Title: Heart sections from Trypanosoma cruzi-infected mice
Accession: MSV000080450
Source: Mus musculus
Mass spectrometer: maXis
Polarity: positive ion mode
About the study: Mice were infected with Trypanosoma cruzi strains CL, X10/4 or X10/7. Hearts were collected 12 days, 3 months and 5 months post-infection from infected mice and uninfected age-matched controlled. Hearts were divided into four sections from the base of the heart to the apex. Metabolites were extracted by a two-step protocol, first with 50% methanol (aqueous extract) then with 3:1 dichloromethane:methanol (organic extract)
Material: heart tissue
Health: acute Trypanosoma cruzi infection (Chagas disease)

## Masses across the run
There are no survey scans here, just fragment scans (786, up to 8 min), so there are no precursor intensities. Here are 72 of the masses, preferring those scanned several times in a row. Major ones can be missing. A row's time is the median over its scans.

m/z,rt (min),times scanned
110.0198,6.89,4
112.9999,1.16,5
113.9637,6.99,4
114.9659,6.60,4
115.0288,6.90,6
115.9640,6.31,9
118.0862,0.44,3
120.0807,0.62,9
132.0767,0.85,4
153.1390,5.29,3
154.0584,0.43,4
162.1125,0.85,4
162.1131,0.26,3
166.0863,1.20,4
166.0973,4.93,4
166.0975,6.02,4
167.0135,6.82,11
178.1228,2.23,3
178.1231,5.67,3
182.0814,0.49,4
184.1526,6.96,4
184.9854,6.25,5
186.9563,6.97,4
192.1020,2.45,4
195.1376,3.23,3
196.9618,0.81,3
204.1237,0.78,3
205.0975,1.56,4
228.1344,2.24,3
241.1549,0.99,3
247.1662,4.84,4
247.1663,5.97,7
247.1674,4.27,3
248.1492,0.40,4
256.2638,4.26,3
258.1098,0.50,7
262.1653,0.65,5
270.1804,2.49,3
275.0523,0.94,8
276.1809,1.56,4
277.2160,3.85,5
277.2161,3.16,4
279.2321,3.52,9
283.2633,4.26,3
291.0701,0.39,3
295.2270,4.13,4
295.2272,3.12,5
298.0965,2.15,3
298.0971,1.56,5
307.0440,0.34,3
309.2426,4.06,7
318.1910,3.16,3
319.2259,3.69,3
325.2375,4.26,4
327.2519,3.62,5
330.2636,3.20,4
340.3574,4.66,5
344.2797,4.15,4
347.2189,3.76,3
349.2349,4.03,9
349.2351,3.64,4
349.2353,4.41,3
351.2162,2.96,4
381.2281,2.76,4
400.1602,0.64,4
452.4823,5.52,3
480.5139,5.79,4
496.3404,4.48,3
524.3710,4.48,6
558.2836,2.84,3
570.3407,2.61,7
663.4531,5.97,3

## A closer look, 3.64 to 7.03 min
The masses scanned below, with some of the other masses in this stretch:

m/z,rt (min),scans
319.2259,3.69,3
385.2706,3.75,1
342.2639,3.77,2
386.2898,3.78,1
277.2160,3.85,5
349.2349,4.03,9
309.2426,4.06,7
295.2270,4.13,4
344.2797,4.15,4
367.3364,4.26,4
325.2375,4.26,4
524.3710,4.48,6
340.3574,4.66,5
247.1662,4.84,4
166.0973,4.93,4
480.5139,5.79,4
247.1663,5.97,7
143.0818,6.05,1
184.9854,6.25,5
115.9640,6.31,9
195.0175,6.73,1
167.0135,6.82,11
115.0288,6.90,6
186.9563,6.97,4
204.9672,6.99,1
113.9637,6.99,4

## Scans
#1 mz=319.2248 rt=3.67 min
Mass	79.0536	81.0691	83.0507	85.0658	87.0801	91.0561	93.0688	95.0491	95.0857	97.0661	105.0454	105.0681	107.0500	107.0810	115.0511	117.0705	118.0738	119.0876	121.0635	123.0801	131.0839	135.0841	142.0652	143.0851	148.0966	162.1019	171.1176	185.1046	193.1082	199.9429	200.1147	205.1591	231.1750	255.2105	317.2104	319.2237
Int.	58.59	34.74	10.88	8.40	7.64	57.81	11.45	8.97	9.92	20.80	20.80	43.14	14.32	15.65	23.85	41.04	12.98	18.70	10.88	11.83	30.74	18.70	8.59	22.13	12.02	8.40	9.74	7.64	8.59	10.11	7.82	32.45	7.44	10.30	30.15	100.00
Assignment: Composition C18H32NaO3+; not identified further. This ion alone may not settle the call.
Annotated peaks: 79.0536 = C6H7+; 81.0691 = C6H9+; 87.0801 = C5H11O+; 95.0491 = C6H7O+; 95.0857 = C7H11+; 107.0500 = C7H7O+; 117.0705 = C9H9+; 123.0801 = C8H11O+; 143.0851 = C11H11+; 171.1176 = C13H15+; 205.1591 = C14H21O+; 231.1750 = C16H23O+; 319.2237 = C18H32NaO3+ (precursor)

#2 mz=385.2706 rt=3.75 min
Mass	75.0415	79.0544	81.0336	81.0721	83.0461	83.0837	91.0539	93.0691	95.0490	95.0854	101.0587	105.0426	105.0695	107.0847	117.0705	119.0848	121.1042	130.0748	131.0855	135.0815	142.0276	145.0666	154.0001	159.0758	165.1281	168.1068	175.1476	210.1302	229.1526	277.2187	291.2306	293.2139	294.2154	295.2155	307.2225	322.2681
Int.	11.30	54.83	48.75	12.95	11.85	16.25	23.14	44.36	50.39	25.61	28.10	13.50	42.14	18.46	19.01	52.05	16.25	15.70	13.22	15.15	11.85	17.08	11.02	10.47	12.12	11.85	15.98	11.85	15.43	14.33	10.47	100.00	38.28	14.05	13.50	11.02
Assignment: Losses from the precursor: C6H6 to 307.2225. Low-mass fragments fit 165.1281 C11H17O+, 159.0758 C6H11N2O3+, 131.0855 C10H11+, 119.0848 C9H11+, 117.0705 C9H9+, 107.0847 C8H11+, 105.0695 C8H9+, 95.0854 C7H11+, 93.0691 C7H9+, 91.0539 C7H7+, 79.0544 C6H7+. Commonly read as 91.0539 (benzyl or tropylium), though other structures fit.

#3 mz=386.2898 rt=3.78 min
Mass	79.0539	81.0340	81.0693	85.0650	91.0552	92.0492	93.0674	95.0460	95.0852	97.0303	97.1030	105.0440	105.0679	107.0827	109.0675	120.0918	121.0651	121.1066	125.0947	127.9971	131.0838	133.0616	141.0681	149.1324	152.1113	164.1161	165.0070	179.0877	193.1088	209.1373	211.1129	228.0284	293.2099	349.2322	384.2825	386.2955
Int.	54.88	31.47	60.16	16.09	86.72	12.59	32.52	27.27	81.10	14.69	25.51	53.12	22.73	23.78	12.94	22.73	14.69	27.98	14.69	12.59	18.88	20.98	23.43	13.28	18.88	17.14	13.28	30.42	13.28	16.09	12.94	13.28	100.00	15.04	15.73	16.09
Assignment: Composition C21H40NO5+; not identified further.
Annotated peaks: 79.0539 = C6H7+; 81.0340 = C5H5O+; 81.0693 = C6H9+; 85.0650 = C5H9O+; 91.0552 = C7H7+; 95.0852 = C7H11+; 121.0651 = C8H9O+; 149.1324 = C11H17+; 193.1088 = C11H15NO2+•; 209.1373 = C9H21O5+; 211.1129 = C15H15O+; 293.2099 = C18H29O3+
Chance of each structure for C21H36O5 [M+NH4]+: Carboprost, CCCCCC(C)(O)C=CC1C(O)CC(O)C1CC=CCCCC(=O)O 0.22; other 0.78

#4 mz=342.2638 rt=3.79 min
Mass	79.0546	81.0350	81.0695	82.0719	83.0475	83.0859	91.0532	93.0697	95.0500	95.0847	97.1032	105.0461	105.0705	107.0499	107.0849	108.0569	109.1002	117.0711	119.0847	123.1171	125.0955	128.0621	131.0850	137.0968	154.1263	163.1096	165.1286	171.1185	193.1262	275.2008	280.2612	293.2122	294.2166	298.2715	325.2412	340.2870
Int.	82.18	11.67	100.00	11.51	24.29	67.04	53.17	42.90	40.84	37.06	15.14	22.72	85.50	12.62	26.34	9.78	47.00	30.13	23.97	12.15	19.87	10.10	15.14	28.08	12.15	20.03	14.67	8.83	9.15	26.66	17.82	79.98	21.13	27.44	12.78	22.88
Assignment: Composition C19H36NO4+; not identified further.
Annotated peaks: 79.0546 = C6H7+; 81.0695 = C6H9+; 83.0859 = C6H11+; 91.0532 = C7H7+; 93.0697 = C7H9+; 95.0500 = C6H7O+; 95.0847 = C7H11+; 105.0705 = C8H9+; 107.0499 = C7H7O+; 107.0849 = C8H11+; 109.1002 = C8H13+; 119.0847 = C9H11+; 123.1171 = C9H15+; 125.0955 = C8H13O+; 128.0621 = C10H8+•; 131.0850 = C10H11+; 137.0968 = C9H13O+; 275.2008 = C18H27O2+; 293.2122 = C18H29O3+

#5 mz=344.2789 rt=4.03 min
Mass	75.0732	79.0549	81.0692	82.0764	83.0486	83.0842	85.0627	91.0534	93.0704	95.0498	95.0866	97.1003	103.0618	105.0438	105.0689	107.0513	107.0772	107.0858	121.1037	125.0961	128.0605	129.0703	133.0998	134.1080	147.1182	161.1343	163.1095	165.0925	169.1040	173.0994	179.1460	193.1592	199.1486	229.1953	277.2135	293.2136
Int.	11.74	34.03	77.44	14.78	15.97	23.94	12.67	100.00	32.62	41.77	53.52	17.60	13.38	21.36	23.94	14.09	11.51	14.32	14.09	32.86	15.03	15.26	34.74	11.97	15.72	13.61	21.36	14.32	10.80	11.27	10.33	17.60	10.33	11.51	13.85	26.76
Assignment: Composition C19H38NO4+; not identified further.
Annotated peaks: 79.0549 = C6H7+; 81.0692 = C6H9+; 83.0486 = C5H7O+; 91.0534 = C7H7+; 93.0704 = C7H9+; 95.0498 = C6H7O+; 97.1003 = C7H13+; 105.0689 = C8H9+; 107.0858 = C8H11+; 125.0961 = C8H13O+; 129.0703 = C10H9+; 134.1080 = C10H14+•; 229.1953 = C17H25+

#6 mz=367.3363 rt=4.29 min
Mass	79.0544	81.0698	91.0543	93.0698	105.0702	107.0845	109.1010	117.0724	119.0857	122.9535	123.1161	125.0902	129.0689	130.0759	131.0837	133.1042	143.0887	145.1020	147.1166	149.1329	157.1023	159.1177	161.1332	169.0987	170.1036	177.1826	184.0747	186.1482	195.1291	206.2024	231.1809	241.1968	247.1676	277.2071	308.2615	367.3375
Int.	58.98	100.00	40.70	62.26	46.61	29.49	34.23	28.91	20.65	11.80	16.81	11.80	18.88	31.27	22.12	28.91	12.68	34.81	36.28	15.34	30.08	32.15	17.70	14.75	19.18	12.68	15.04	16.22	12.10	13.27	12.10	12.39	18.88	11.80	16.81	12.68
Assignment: Composition C27H43+; not identified further. Class: Steroids and steroid derivatives.
Annotated peaks: 79.0544 = C6H7+; 81.0698 = C6H9+; 91.0543 = C7H7+; 93.0698 = C7H9+; 105.0702 = C8H9+; 107.0845 = C8H11+; 109.1010 = C8H13+; 119.0857 = C9H11+; 123.1161 = C9H15+; 129.0689 = C10H9+; 145.1020 = C11H13+; 147.1166 = C11H15+; 149.1329 = C11H17+; 159.1177 = C12H15+; 161.1332 = C12H17+; 367.3375 = C27H43+ (precursor)
Chance of each structure: cholest-5-ene-3beta,24-diol, CC(C)C(O)CCC(C)C1CCC2C3CC=C4CC(O)CCC4(C)C3CCC12C as [M+H-2H2O]+ 0.13; 4beta-hydroxy-cholesterol (LMST01010014), CC(C)CCCC(C)C1CCC2C3CC=C4C(O)C(O)CCC4(C)C3CCC12C as [M+H-2H2O]+ 0.09; CC(C)CCCC(C)C1CC=C2C3=C(CCC21C)C1(C)CC=CCC1CC3 as [M+H]+ 0.07; CC(C)=CCCC(C)C1CCC2C3CC=C4C=CCCC4(C)C3CCC12C as [M+H]+ 0.05; other 0.66

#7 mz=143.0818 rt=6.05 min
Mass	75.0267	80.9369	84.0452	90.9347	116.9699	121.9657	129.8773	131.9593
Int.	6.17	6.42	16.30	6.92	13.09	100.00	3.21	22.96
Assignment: Ion formula probably C6H11N2O2+. Some main peaks are unassigned, so the spectrum may be mixed.

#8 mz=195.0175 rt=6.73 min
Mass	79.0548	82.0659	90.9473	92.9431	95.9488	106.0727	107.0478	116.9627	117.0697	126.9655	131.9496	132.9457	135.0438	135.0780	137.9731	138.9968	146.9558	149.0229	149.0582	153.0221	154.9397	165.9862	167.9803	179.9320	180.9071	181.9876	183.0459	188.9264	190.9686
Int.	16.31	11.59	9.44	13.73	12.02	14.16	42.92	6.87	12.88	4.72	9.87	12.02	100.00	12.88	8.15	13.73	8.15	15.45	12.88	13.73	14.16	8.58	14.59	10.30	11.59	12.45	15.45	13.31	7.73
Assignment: Unknown.

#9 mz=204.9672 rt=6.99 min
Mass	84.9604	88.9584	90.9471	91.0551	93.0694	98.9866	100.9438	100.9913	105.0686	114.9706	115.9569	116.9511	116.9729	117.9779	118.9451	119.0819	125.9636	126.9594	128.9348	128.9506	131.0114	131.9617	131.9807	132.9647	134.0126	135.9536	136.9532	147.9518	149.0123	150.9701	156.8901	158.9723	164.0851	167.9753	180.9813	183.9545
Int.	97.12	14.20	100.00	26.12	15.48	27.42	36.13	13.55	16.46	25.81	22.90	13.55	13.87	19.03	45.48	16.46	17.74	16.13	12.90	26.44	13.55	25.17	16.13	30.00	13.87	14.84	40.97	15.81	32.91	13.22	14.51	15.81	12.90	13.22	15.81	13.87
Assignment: Likely inorganic or metal-containing ion.

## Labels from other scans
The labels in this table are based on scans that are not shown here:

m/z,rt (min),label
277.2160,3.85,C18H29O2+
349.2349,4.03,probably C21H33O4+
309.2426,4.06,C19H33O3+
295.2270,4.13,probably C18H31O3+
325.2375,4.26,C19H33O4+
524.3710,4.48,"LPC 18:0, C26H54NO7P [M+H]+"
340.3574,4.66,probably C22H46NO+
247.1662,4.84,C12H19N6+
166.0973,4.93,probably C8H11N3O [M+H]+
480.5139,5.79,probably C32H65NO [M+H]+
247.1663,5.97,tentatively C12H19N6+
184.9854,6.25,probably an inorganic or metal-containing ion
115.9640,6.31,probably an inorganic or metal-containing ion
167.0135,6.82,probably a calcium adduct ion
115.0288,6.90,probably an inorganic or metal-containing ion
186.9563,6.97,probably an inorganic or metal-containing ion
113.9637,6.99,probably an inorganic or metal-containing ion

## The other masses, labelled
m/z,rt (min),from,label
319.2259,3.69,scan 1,probably C18H32NaO3+
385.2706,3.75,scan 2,not assigned
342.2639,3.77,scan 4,C19H36NO4+
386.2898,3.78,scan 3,C21H40NO5+
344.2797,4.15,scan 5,C19H38NO4+
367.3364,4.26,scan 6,C27H43+
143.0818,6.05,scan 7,tentatively C6H11N2O2+ (the spectrum may be mixed)
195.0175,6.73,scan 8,not assigned
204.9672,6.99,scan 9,probably an inorganic or metal-containing ion